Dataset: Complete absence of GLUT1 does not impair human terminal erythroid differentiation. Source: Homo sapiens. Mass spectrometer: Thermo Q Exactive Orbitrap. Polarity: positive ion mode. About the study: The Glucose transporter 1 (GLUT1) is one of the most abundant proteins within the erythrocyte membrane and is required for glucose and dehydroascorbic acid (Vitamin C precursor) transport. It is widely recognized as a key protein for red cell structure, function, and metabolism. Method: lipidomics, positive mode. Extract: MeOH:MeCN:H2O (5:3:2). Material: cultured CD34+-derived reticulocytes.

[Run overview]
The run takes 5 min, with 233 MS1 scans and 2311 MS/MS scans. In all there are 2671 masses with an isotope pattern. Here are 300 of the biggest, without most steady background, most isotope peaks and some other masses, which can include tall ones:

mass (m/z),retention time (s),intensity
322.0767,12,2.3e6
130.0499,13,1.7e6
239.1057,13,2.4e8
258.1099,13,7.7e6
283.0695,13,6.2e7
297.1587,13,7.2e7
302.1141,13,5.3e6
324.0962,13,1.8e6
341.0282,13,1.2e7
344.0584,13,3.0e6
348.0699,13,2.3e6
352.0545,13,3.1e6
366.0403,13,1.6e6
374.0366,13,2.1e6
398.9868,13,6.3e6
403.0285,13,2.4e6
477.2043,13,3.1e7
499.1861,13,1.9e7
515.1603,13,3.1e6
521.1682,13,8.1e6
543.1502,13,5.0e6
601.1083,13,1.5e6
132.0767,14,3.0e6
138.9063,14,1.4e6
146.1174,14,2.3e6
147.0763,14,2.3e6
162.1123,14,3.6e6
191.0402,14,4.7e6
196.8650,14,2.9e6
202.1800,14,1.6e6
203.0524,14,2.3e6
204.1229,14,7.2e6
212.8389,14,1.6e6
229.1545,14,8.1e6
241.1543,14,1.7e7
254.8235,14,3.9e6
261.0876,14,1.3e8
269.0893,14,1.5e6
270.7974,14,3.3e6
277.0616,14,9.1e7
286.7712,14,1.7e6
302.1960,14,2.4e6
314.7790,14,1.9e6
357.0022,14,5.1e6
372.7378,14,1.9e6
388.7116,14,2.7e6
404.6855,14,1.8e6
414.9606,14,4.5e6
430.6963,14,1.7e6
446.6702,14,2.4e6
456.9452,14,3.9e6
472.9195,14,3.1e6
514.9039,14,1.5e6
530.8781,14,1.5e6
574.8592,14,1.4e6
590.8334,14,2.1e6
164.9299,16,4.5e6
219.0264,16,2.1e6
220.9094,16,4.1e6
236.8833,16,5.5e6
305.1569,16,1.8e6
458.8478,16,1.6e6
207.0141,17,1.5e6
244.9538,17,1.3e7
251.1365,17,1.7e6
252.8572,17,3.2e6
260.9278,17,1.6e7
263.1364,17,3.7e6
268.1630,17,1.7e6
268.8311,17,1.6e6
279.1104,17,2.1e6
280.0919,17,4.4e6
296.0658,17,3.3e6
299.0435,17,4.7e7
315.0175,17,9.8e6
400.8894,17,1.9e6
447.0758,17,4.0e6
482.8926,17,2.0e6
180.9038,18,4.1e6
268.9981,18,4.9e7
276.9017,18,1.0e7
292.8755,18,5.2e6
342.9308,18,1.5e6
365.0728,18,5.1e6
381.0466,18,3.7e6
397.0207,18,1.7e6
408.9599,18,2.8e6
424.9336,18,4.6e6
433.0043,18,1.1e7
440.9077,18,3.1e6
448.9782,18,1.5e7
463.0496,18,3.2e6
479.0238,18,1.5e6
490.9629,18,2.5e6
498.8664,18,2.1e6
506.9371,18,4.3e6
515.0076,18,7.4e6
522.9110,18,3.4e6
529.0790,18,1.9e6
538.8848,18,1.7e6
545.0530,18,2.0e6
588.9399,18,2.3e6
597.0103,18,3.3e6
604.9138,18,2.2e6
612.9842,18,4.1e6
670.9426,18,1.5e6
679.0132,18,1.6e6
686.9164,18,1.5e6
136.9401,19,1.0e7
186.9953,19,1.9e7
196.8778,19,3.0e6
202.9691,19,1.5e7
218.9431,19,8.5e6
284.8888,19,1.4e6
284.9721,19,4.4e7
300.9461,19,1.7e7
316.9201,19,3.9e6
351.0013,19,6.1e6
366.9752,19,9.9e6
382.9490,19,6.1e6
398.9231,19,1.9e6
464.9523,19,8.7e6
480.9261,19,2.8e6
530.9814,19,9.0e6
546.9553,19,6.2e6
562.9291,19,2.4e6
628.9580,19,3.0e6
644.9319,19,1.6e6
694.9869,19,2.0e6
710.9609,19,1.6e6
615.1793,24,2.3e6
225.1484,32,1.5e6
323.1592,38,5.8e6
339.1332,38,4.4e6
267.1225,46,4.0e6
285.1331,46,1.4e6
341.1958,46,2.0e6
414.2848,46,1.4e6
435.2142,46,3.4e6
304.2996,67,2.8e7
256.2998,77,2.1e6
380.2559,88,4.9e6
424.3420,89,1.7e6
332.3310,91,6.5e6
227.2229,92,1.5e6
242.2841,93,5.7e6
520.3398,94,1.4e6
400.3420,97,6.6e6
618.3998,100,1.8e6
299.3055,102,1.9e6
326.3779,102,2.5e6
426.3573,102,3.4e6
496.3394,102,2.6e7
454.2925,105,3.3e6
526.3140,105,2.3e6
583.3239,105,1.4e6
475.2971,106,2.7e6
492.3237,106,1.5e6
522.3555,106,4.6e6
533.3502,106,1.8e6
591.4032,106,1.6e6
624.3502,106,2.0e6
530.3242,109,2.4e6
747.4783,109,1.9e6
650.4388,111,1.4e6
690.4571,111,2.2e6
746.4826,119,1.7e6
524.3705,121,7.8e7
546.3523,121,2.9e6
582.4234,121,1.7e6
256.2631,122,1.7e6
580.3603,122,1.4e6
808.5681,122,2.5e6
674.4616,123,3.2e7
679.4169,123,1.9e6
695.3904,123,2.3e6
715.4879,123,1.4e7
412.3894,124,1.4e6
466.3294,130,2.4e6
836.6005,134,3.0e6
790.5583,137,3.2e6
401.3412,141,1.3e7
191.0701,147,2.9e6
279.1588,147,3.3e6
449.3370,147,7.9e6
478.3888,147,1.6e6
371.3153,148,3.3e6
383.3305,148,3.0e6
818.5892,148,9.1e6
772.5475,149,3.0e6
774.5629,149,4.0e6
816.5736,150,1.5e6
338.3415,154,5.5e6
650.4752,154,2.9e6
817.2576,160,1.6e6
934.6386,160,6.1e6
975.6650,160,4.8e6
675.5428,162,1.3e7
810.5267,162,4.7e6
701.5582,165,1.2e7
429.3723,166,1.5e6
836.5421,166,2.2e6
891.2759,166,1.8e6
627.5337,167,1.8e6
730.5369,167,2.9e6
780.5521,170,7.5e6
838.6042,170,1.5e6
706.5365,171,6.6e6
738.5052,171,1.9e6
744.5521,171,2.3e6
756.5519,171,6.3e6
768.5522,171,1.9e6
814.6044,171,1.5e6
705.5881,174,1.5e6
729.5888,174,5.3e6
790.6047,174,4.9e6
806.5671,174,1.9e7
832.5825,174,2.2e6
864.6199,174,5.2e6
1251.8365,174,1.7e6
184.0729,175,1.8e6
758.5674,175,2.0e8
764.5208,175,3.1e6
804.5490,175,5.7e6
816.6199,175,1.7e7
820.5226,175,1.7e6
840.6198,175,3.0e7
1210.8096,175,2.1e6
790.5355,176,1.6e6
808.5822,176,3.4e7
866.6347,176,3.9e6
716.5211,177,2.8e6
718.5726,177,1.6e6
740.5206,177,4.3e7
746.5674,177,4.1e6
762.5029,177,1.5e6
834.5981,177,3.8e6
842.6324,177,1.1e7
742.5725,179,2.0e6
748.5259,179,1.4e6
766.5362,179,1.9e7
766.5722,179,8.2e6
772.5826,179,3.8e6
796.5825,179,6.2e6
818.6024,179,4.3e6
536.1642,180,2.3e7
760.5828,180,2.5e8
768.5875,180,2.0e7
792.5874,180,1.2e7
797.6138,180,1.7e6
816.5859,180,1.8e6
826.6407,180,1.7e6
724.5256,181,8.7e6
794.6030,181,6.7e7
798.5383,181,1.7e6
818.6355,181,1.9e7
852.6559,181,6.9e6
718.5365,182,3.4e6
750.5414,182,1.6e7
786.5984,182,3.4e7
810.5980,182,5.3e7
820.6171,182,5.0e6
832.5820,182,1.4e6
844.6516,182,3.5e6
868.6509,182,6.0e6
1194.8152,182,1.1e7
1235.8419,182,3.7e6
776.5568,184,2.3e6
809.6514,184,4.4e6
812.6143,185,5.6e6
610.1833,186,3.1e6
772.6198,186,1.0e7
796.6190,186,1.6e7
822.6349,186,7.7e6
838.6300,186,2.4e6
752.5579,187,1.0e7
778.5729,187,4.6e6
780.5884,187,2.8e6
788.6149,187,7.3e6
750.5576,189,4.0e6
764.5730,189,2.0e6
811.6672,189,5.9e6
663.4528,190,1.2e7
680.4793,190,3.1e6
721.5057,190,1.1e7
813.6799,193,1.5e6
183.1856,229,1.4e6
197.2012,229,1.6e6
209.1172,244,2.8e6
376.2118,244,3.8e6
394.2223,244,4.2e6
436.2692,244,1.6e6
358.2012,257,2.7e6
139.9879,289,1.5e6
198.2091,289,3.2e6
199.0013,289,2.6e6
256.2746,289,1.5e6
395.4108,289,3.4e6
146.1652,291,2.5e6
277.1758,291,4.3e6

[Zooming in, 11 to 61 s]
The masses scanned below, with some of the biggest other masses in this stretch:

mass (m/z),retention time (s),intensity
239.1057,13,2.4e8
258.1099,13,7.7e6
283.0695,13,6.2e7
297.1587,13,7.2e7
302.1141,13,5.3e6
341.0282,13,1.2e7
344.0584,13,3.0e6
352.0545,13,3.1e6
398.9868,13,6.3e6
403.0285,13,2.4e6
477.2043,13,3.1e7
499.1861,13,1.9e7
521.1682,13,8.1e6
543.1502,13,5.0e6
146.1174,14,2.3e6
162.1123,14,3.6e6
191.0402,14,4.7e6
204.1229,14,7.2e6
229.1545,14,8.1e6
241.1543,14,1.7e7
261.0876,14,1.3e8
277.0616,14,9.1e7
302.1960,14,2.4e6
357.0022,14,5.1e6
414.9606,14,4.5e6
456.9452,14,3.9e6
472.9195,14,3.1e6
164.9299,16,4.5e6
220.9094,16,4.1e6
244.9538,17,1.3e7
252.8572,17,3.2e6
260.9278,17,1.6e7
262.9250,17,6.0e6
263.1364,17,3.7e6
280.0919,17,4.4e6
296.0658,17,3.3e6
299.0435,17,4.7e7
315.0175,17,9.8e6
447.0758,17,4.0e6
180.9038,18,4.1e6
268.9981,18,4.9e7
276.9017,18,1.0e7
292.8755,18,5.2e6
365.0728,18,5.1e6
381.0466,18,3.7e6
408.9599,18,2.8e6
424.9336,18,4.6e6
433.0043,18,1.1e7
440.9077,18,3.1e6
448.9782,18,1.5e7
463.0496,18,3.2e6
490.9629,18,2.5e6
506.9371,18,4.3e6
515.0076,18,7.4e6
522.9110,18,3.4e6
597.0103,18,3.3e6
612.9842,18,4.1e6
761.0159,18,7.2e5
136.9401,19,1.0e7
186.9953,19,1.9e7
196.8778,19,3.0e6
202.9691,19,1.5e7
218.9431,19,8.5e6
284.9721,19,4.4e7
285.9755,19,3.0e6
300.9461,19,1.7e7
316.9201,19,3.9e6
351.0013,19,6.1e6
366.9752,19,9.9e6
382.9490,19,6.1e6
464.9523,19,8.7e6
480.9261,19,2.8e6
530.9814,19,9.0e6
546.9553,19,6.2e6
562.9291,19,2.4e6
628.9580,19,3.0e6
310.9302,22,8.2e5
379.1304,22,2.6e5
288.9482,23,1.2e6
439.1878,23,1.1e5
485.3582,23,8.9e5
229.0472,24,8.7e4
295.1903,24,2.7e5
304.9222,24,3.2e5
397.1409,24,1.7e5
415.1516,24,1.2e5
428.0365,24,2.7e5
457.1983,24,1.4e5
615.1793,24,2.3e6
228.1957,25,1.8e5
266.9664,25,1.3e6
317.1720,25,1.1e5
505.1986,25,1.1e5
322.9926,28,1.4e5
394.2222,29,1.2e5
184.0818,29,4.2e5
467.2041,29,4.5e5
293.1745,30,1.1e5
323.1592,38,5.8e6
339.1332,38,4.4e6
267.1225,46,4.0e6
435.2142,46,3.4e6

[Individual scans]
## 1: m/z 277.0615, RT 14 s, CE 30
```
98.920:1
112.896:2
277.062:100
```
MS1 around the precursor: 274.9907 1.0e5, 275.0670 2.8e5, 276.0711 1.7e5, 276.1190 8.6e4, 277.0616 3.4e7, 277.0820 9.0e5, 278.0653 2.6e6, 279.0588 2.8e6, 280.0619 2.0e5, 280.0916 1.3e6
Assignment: The ion is C8H18KN2O4S+. Another ion of the same compound would help confirm this.

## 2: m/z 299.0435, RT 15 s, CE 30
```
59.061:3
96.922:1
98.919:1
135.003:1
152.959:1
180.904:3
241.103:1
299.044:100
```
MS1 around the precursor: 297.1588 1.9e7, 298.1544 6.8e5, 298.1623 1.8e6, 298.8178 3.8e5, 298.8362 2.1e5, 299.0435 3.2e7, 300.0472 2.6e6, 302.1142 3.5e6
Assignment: Best ion formula, uncertain: C8H17KN2NaO4S+. Another ion of the same compound would help confirm this.

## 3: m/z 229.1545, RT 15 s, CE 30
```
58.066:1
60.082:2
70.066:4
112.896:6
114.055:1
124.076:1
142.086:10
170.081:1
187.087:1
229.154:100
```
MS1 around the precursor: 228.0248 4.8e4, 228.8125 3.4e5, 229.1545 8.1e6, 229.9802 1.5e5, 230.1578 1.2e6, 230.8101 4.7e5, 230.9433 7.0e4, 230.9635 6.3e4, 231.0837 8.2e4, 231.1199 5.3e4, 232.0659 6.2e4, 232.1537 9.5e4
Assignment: Tentatively Tmap, CC(C(=O)N1CCCC1C(=O)[O-])[N+](C)(C)C (C11H21N2O3, [M]+).
Chance of each structure for C11H20N2O3 [M]+:
- Tmap, CC(C(=O)N1CCCC1C(=O)[O-])[N+](C)(C)C 68%
- other 32%
Peak assignments:
- m/z 229.154 C11H21N2O3+ precursor
- m/z 170.081 C8H12NO3+ (loss of C3H9N)
- m/z 142.086 C7H12NO2+ (loss of C4H9NO)
- m/z 124.076 C7H10NO+
- m/z 114.055 C5H8NO2+
- m/z 70.066 C4H8N+
- m/z 60.082 C3H10N+
- m/z 58.066 C3H8N+

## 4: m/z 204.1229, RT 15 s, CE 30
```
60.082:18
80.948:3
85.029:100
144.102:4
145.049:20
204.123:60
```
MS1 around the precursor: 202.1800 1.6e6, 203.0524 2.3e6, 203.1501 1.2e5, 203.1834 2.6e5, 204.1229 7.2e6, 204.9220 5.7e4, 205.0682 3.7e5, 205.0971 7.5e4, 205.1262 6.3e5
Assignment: The ion is C9H18NO4+. Class: Carboxylic acids and derivatives.
Peak assignments:
- m/z 204.123 C9H18NO4+ precursor
- m/z 145.049 C6H9O4+ (loss of C3H9N)
- m/z 85.029 C4H5O2+
- m/z 60.082 C3H10N+

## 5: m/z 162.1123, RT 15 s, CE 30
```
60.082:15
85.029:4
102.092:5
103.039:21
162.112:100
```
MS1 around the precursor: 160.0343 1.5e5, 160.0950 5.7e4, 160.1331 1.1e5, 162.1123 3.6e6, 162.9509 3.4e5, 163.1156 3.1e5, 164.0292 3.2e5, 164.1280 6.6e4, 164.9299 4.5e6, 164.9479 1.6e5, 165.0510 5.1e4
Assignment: The ion is C7H16NO3+.
Peak assignments:
- m/z 162.112 C7H16NO3+ precursor
- m/z 103.039 C4H7O3+ (loss of C3H9N)
- m/z 102.092 C5H12NO+ (loss of C2H4O2)
- m/z 85.029 C4H5O2+
- m/z 60.082 C3H10N+

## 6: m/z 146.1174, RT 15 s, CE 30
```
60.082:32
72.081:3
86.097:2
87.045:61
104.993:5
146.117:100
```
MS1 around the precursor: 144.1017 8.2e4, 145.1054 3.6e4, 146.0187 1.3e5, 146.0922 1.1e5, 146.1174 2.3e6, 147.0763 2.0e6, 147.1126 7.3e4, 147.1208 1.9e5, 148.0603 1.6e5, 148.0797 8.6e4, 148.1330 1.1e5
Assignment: The ion is C7H16NO2+.
Peak assignments:
- m/z 146.117 C7H16NO2+ precursor
- m/z 87.045 C4H7O2+ (loss of C3H9N)
- m/z 72.081 C4H10N+ (loss of C3H6O2)
- m/z 60.082 C3H10N+ (loss of C4H6O2)

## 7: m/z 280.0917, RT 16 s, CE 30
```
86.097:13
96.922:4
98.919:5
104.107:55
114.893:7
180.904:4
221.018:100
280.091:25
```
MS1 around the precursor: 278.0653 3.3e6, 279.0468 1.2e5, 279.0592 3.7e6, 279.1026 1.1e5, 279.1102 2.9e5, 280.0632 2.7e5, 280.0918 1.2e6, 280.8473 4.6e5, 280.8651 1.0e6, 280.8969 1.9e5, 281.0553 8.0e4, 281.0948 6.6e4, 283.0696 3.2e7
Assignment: Glycero-3-phosphocholine, C[N+](C)(C)CCOP(=O)([O-])OCC(O)CO; C8H20NO6P, [M+Na]+. No standard was run. Class: Glycerophospholipids.
Chance of each structure for C8H20NO6P [M+Na]+:
- Glycero-3-phosphocholine, C[N+](C)(C)CCOP(=O)([O-])OCC(O)CO 97%
- other 3%
Peak assignments:
- m/z 280.091 C8H20NNaO6P+ precursor
- m/z 221.018 C5H11NaO6P+ (*CCOP(=O)([O-])OCC(O)CO)
- m/z 104.107 C5H14NO+ choline
- m/z 86.097 C5H12N+

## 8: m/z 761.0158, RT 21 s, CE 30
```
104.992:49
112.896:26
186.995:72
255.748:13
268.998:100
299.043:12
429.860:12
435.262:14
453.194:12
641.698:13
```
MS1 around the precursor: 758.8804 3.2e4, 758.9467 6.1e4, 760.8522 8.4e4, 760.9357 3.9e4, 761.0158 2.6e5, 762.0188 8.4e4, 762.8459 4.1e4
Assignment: Probably not a sample metabolite as such: salt cluster ion, C18H27O18Na10+.

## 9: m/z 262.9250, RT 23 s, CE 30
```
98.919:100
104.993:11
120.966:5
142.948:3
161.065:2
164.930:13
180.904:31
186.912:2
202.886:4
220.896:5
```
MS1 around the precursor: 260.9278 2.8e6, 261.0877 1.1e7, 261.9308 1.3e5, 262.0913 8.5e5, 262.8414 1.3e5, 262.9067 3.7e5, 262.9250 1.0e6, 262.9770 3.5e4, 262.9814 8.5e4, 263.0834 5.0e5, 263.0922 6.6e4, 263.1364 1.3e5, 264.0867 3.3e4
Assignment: Reads as inorganic or metal-containing ion. The spectrum may be mixed.

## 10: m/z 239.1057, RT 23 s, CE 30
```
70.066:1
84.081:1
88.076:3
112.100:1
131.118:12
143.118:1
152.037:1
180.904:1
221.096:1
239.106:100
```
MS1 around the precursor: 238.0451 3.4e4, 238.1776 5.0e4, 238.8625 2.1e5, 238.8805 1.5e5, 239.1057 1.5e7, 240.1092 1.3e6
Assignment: Appears at about the same time as scan 1, and together they fit one molecule, C8H18N2O4S, as [M+K]+ there and [M+H]+ here. 4-(2-Hydroxyethyl)-1-piperazineethanesulfonic acid, C8H18N2O4S, [M+H]+, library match (level 2). SMILES O=S(=O)([O-])CCN1CC[NH+](CCO)CC1.
Peak assignments:
- m/z 239.106 C8H19N2O4S+ precursor
- m/z 221.096 C8H17N2O3S+ (loss of H2O)
- m/z 152.037 C4H10NO3S+ (loss of C4H9NO)
- m/z 143.118 C7H15N2O+ (loss of CH4O3S)
- m/z 131.118 C6H15N2O+
- m/z 88.076 C4H10NO+
- m/z 84.081 C5H10N+
- m/z 70.066 C4H8N+

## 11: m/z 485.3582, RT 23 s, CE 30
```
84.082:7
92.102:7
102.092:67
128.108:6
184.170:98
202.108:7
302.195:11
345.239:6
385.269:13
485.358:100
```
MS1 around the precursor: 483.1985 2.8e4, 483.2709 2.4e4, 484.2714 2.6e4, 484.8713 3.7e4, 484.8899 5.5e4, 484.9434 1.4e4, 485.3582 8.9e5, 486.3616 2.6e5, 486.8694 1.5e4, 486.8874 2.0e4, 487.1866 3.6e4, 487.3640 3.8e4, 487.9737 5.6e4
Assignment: C26H49N2O6+; most likely C26H48N2O6 as [M+H]+. No structure assigned. Class: Piperidines.
Chance of each structure for C26H48N2O6 [M+H]+:
- CC1(C)CC(OC(=O)CCC(=O)OC2CC(C)(C)N(CCO)C(C)(C)C2)CC(C)(C)N1CCO 49%
- CCON1C(C)(C)CC(OC(=O)CCC(=O)OC2CC(C)(C)N(OCC)C(C)(C)C2)CC1(C)C 5%
- other 46%
Peak assignments:
- m/z 485.358 C26H49N2O6+ precursor
- m/z 345.239 C17H33N2O5+
- m/z 202.108 C9H16NO4+
- m/z 184.170 C11H22NO+
- m/z 128.108 C7H14NO+
- m/z 102.092 C5H12NO+
- m/z 84.082 C5H10N+

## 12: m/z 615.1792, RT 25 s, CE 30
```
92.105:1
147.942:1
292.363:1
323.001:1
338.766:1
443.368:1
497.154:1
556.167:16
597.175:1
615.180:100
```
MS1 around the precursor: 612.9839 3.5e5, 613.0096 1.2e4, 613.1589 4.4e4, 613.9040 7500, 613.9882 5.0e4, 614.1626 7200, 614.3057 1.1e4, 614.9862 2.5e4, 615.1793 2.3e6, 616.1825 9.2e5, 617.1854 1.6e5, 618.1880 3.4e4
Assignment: Ranked ion formulas (unconfirmed): C27H32N2NaO13+ 0.29; C33H31N2O8S+ 0.15.

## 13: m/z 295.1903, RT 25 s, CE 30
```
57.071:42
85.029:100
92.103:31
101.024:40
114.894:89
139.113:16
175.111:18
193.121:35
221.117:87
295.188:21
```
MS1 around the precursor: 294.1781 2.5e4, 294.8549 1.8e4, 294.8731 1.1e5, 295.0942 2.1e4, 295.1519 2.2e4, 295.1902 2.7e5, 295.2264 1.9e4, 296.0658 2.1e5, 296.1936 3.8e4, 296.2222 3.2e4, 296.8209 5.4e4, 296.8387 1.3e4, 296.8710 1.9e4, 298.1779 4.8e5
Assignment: C17H27O4+; most likely C17H26O4 as [M+H]+. No structure assigned. This scan alone may not settle the call.
Peak assignments:
- m/z 295.188 C17H27O4+ precursor
- m/z 221.117 C13H17O3+ (loss of C4H10O)
- m/z 139.113 C9H15O+
- m/z 101.024 C4H5O3+
- m/z 85.029 C4H5O2+
- m/z 57.071 C4H9+

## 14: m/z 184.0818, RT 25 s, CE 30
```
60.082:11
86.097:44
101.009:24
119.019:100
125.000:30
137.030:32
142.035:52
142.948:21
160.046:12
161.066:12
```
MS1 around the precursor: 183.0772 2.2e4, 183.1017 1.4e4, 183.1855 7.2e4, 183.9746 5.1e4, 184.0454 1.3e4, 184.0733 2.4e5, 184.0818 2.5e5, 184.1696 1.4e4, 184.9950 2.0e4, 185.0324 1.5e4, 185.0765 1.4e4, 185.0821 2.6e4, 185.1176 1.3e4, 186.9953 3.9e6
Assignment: Mass differences fit C3H6 to 142.035. The spectrum may be mixed.

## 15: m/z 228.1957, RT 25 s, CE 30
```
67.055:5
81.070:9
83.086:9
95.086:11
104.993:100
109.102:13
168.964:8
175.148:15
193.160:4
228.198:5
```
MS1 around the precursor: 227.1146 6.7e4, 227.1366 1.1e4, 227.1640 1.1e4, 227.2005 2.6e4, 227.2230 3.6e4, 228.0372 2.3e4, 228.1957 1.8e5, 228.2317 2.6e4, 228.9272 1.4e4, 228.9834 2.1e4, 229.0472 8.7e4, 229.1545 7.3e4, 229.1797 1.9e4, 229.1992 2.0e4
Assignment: The ion is C13H26NO2+. Much of the strong signal is not assigned to this ion.

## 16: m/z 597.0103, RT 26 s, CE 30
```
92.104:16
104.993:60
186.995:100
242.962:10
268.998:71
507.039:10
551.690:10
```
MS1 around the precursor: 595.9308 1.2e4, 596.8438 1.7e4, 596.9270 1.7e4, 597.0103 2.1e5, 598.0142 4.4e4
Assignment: Probably not a sample metabolite as such: salt cluster ion, C14H21O14Na8+.

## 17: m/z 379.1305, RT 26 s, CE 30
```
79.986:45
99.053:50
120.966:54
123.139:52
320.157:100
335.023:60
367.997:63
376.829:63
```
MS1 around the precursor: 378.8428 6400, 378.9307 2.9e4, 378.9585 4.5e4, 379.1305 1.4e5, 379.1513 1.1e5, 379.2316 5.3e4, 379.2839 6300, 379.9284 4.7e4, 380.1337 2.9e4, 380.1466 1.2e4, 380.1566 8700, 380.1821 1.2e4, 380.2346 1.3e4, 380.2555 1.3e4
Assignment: The ion is C21H24KO4+. Another ion of the same compound would help confirm this. Much of the strong signal is not assigned to this ion. The spectrum may be mixed.

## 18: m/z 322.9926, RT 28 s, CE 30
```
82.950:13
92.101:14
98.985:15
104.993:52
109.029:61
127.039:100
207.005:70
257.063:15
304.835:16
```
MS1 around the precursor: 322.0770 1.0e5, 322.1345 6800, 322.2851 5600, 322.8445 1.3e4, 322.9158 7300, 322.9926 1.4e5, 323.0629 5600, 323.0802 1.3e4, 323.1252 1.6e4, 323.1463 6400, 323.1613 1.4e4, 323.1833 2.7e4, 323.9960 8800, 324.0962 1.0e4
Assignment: The ion is C6H13O11P2+. Much of the strong signal is not assigned to this ion.

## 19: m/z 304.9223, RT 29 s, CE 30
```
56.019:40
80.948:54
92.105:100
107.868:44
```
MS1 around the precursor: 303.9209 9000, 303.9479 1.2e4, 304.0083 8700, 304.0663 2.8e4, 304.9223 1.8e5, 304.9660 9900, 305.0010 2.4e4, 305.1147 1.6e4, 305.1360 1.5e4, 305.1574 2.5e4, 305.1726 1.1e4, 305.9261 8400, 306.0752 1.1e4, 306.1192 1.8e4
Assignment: The ion is C3H8KO10P2+. Another ion of the same compound would help confirm this. Much of the strong signal is not assigned to this ion.

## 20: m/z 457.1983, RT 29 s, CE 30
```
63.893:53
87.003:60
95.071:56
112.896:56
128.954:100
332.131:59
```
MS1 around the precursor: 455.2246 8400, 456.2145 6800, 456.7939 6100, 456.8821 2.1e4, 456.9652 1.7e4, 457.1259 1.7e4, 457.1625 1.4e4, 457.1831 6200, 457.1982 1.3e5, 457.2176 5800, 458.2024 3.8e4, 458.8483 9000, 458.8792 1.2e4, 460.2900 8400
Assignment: Best ion formula, uncertain: C24H34KO6+. Another ion of the same compound would help confirm this. Much of the strong signal is not assigned to this ion.

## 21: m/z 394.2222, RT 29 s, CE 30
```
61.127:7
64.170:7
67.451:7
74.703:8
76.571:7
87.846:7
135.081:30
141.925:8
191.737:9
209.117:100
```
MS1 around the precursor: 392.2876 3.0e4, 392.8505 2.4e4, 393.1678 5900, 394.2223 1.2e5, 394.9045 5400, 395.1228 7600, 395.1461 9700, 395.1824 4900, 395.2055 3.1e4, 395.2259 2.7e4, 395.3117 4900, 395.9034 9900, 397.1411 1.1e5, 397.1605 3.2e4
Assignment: [M+NH4]+ of C21H28O6, probably Bisphenol A bis(2,3-dihydroxypropyl) ether, CC(C)(c1ccc(OCC(O)CO)cc1)c1ccc(OCC(O)CO)cc1. Class: Benzene and substituted derivatives.
Chance of each structure for C21H28O6 [M+NH4]+:
- Bisphenol A bis(2,3-dihydroxypropyl) ether, CC(C)(c1ccc(OCC(O)CO)cc1)c1ccc(OCC(O)CO)cc1 81%
- other 19%
Peak assignments:
- m/z 209.117 C12H17O3+ (*C(C)(C)c1ccc(OCC(O)CO)cc1)
- m/z 135.081 C9H11O+

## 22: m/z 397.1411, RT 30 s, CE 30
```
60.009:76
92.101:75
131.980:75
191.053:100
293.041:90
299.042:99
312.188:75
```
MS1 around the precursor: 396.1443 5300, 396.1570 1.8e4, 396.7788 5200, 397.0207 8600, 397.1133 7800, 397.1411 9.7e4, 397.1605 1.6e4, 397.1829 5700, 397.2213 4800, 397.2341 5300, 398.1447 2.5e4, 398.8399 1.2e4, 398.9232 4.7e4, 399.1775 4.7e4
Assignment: The ion is C21H26KO5+. Another ion of the same compound would help confirm this. Much of the strong signal is not assigned to this ion.

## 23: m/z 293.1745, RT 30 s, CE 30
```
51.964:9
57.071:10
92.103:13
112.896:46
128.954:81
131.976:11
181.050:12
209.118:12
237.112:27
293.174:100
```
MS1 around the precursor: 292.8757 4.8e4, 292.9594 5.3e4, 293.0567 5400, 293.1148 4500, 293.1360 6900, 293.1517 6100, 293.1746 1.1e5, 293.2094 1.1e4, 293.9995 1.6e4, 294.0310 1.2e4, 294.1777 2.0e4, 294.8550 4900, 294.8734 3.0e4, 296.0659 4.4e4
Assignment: Best ion formula, uncertain: C17H25O4+. Another ion of the same compound would help confirm this. The spectrum may be mixed.

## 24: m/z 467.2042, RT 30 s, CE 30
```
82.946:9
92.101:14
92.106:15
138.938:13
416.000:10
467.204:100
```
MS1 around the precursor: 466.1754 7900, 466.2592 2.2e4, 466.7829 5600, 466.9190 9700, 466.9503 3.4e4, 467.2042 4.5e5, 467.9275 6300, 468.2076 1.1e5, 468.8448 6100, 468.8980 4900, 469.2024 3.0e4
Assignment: Best ion formula, uncertain: C22H36KO8+. Another ion of the same compound would help confirm this.

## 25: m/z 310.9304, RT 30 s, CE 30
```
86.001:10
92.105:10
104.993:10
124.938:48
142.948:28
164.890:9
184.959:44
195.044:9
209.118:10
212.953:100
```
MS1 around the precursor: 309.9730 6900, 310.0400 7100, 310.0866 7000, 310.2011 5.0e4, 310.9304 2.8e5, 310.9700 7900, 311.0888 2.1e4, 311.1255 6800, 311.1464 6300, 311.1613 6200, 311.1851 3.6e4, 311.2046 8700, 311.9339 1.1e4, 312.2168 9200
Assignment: Reads as inorganic or metal-containing ion.

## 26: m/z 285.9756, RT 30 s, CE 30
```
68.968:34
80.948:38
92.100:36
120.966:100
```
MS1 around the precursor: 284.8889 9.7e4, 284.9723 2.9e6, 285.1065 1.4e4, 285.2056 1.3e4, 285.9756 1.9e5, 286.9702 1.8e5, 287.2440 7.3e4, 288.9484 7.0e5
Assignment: Reads as inorganic or metal-containing ion.

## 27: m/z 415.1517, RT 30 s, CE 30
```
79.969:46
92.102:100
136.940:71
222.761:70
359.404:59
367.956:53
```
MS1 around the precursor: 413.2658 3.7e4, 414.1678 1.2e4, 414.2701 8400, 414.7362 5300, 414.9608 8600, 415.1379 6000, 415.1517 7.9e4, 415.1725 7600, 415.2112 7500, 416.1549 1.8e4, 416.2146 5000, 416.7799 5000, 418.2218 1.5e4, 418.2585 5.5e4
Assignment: Best ion formula, uncertain: C21H28KO6+. Another ion of the same compound would help confirm this. Much of the strong signal is not assigned to this ion.

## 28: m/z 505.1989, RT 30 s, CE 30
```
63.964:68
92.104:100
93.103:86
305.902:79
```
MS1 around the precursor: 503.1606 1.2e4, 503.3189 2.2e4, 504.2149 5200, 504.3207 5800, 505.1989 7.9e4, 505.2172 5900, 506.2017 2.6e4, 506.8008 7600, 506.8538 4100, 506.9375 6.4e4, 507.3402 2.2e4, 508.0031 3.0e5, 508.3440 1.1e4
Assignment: Best ion formula, uncertain: C28H34KO6+. Another ion of the same compound would help confirm this. Much of the strong signal is not assigned to this ion.

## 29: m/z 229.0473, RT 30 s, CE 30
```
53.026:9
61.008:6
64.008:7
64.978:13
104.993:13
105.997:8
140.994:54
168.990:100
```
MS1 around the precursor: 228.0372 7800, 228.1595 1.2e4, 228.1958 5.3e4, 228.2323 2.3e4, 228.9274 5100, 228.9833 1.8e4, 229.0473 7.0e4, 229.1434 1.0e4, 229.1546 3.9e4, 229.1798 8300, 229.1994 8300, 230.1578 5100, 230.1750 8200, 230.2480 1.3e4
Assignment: Best ion formula, uncertain: C6H14O7P+. This scan alone may not settle the call. The spectrum may be mixed.
Peak assignments:
- m/z 168.990 C3H6O6P+ (loss of C3H8O)
- m/z 140.994 C2H6O5P+ (loss of C4H8O2)

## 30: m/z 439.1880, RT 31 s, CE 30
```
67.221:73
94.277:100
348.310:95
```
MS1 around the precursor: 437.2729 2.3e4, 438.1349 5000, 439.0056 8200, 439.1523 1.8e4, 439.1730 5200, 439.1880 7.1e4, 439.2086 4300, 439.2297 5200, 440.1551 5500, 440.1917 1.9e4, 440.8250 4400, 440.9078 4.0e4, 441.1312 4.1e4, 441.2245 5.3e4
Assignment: Best ion formula, uncertain: C24H32KO5+. Another ion of the same compound would help confirm this. Much of the strong signal is not assigned to this ion.

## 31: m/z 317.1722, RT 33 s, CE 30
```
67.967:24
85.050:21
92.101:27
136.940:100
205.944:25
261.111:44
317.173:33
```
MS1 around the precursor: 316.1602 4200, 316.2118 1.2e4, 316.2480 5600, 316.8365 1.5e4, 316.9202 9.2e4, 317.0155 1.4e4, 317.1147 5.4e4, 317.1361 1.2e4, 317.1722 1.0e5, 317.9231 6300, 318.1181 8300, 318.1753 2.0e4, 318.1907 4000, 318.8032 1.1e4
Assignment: Appears at about the same time as scan 13, and together they fit one molecule, C17H26O4, as [M+H]+ there and [M+Na]+ here. So this ion is probably C17H26NaO4+.

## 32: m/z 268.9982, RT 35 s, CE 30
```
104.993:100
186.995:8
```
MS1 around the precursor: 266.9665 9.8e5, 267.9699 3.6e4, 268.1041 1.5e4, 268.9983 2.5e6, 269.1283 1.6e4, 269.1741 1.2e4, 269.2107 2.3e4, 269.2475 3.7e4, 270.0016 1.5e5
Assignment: Probably not a sample metabolite as such: salt cluster ion, C6H9O6Na4+.

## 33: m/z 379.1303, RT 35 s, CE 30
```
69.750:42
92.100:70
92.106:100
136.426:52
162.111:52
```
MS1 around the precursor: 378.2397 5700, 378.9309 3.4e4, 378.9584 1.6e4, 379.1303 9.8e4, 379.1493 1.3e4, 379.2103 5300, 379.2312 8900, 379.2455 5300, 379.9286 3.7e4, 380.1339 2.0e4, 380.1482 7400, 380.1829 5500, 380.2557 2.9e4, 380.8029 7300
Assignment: The ion is C21H24KO4+. Another ion of the same compound would help confirm this. Much of the strong signal is not assigned to this ion.

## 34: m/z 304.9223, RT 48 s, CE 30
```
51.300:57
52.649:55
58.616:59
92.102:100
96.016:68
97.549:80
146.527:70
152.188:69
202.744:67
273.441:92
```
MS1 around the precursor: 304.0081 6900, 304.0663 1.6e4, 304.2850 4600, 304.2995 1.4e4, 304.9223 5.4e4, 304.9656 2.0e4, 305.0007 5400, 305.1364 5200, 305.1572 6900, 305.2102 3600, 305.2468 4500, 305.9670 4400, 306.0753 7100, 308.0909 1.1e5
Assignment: The ion is C3H8KO10P2+. Another ion of the same compound would help confirm this. Much of the strong signal is not assigned to this ion.

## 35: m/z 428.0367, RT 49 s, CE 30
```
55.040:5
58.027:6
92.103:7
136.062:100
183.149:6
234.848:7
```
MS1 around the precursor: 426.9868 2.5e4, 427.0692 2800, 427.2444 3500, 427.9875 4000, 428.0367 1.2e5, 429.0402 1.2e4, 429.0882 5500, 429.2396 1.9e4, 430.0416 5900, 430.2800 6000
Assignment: [M+H]+ of C10H15N5O10P2; probably Adenosine 3',5'-diphosphate, Nc1ncnc2c1ncn2C1OC(COP(=O)(O)O)C(OP(=O)(O)O)C1O or a near isomer. Class: Purine nucleotides.

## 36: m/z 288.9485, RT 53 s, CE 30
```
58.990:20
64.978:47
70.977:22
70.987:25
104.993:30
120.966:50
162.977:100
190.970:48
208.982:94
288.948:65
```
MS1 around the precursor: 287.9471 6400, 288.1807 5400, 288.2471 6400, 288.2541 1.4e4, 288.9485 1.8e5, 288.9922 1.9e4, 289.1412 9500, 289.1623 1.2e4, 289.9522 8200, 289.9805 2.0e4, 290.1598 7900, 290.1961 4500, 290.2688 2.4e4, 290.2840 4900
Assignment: The ion is C3H8NaO10P2+. This scan alone may not settle the call.
Chance of each structure for C3H8O10P2 [M+Na]+:
- 1,3-Bisphosphoglyceric acid, O=C(OP(=O)(O)O)C(O)COP(=O)(O)O 29%
- 2,3-Bisphosphoglyceric acid, O=C(O)C(COP(=O)(O)O)OP(=O)(O)O 23%
- other 48%
Peak assignments:
- m/z 288.948 C3H8NaO10P2+ precursor
- m/z 208.982 C3H7NaO7P+ (loss of HPO3)
- m/z 162.977 C2H5NaO5P+

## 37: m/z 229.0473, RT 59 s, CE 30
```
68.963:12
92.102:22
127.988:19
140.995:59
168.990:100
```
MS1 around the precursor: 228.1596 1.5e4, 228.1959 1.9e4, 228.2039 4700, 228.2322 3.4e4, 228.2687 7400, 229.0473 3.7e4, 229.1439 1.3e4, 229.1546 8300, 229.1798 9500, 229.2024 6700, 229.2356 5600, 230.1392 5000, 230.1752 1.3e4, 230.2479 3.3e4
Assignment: Ranked ion formulas (unconfirmed): C11H8F3O2+ 0.16. The spectrum may be mixed.

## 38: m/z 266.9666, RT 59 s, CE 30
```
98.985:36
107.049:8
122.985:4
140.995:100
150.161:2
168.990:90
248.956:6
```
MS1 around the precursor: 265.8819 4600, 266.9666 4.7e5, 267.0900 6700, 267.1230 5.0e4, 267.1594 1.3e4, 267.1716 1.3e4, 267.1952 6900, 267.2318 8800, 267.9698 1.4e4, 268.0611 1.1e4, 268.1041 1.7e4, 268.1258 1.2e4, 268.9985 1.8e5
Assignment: Tentatively 2,3-Bisphosphoglyceric acid, O=C(O)C(COP(=O)(O)O)OP(=O)(O)O (C3H8O10P2, [M+H]+). Class: Organic phosphonic acids and derivatives.
Chance of each structure for C3H8O10P2 [M+H]+:
- 2,3-Bisphosphoglyceric acid, O=C(O)C(COP(=O)(O)O)OP(=O)(O)O 58%
- 1,3-Bisphosphoglyceric acid, O=C(OP(=O)(O)O)C(O)COP(=O)(O)O 9%
- (1,2-dihydroxy-3-oxo-3-phosphonooxypropyl)phosphonic acid, O=C(OP(=O)(O)O)C(O)C(O)P(=O)(O)O 3%
- other 30%
Peak assignments:
- m/z 248.956 C3H7O9P2+ (loss of H2O)
- m/z 168.990 C3H6O6P+ (loss of H3PO4)
- m/z 140.995 C2H6O5P+
- m/z 98.985 H4O4P+

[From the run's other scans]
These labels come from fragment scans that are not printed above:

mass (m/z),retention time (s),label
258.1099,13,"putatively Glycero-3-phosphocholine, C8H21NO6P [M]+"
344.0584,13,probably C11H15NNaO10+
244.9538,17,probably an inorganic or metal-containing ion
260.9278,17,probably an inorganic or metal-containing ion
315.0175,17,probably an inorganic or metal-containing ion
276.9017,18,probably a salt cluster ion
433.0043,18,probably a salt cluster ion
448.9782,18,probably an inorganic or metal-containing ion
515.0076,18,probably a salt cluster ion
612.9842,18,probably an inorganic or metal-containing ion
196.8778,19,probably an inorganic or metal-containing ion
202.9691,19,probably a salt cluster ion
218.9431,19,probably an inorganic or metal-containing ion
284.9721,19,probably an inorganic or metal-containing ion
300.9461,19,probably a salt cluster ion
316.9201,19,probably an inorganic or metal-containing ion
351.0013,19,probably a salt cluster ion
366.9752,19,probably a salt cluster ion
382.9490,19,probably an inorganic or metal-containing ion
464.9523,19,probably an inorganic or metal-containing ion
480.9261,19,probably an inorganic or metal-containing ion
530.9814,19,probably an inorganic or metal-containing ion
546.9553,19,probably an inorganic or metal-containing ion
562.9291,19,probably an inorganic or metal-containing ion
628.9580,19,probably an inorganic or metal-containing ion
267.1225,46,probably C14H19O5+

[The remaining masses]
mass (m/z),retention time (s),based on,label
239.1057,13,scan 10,"putatively 4-(2-Hydroxyethyl)-1-piperazineethanesulfonic acid, C8H18N2O4S [M+H]+, usually a lab contaminant"
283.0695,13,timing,"probably [M+2Na-H]+ of the molecule that gives 239.1057 (C8H18N2O4S), usually a lab contaminant"
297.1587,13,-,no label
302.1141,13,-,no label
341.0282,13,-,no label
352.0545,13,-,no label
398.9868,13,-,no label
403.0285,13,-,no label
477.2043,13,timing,"probably [2M+H]+ of the molecule that gives 239.1057 (C8H18N2O4S), usually a lab contaminant"
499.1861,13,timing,"probably [2M+Na]+ of the molecule that gives 239.1057 (C8H18N2O4S), usually a lab contaminant"
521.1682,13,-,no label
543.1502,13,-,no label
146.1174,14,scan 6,C7H16NO2+
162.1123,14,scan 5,C7H16NO3+
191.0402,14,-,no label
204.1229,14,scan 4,C9H18NO4+
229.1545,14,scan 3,"tentatively Tmap, C11H21N2O3 [M]+"
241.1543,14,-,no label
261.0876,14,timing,"probably [M+Na]+ of the molecule that gives 239.1057 (C8H18N2O4S), usually a lab contaminant"
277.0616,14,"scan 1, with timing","probably [M+K]+ of the molecule that gives 239.1057 (C8H18N2O4S), usually a lab contaminant"
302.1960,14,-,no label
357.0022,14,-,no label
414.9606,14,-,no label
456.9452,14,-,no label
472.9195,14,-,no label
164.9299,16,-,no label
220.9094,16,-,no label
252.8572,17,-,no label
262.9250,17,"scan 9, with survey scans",probably an isotope peak of 260.9278
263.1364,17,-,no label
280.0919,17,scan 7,"Glycero-3-phosphocholine, C8H20NO6P [M+Na]+"
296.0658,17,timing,probably [M+K]+ of the molecule that gives 280.0919 (Glycero-3-phosphocholine)
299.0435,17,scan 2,tentatively C8H17KN2NaO4S+
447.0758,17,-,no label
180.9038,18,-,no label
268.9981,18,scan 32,probably a salt cluster ion
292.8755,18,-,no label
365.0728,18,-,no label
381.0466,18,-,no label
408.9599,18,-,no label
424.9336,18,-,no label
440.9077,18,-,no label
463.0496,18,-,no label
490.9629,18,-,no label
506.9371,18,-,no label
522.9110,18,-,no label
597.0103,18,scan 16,probably a salt cluster ion
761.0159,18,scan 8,probably a salt cluster ion
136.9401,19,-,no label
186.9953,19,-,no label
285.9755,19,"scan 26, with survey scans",probably an isotope peak of 284.9721
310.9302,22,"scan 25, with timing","probably [M+2Na-H]+ of the molecule that gives 266.9664 (tentatively 2,3-Bisphosphoglyceric acid)"
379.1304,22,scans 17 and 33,probably C21H24KO4+ (the spectrum may be mixed)
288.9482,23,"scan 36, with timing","probably [M+Na]+ of the molecule that gives 266.9664 (tentatively 2,3-Bisphosphoglyceric acid)"
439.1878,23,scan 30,tentatively C24H32KO5+ (the spectrum may be mixed)
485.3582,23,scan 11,probably C26H48N2O6 [M+H]+
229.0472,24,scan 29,tentatively C6H14O7P+ (the spectrum may be mixed)
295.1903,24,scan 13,probably C17H26O4 [M+H]+
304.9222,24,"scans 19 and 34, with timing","probably [M+K]+ of the molecule that gives 266.9664 (tentatively 2,3-Bisphosphoglyceric acid)"
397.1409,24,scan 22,probably C21H26KO5+ (the spectrum may be mixed)
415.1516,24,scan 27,tentatively C21H28KO6+ (the spectrum may be mixed)
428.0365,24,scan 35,"likely Adenosine 3',5'-diphosphate or an isomer, C10H15N5O10P2 [M+H]+"
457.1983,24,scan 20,tentatively C24H34KO6+ (the spectrum may be mixed)
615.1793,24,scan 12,no label
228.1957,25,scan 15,probably C13H26NO2+ (the spectrum may be mixed)
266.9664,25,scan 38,"tentatively 2,3-Bisphosphoglyceric acid, C3H8O10P2 [M+H]+"
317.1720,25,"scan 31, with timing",probably [M+Na]+ of the molecule that gives 295.1903 (C17H26O4)
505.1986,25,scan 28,tentatively C28H34KO6+ (the spectrum may be mixed)
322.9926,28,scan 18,probably C6H13O11P2+ (the spectrum may be mixed)
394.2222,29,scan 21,"likely Bisphenol A bis(2,3-dihydroxypropyl) ether, C21H28O6 [M+NH4]+, usually a lab contaminant"
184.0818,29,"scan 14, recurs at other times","no label (perhaps background, or a peak's tail)"
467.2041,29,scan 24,tentatively C22H36KO8+
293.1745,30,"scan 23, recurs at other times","tentatively C17H25O4+ (the spectrum may be mixed) (perhaps background, or a peak's tail)"
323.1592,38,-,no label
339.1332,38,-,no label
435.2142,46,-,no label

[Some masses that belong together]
- At 13 s, 6 masses probably come from one molecule, putatively 4-(2-Hydroxyethyl)-1-piperazineethanesulfonic acid (C8H18N2O4S), usually a lab contaminant: 239.1057 [M+H]+, 261.0876 [M+Na]+, 277.0616 [M+K]+, 283.0695 [M+2Na-H]+, 477.2043 [2M+H]+ and 499.1861 [2M+Na]+.
- At 17 s, 2 masses probably come from one molecule, Glycero-3-phosphocholine (C8H20NO6P): 280.0919 [M+Na]+ and 296.0658 [M+K]+.
- At 24 s, 2 masses probably come from one molecule, C17H26O4: 295.1903 [M+H]+ and 317.1720 [M+Na]+.
- At 25 s, 4 masses probably come from one molecule, tentatively 2,3-Bisphosphoglyceric acid (C3H8O10P2): 266.9664 [M+H]+, 288.9482 [M+Na]+, 304.9222 [M+K]+ and 310.9302 [M+2Na-H]+.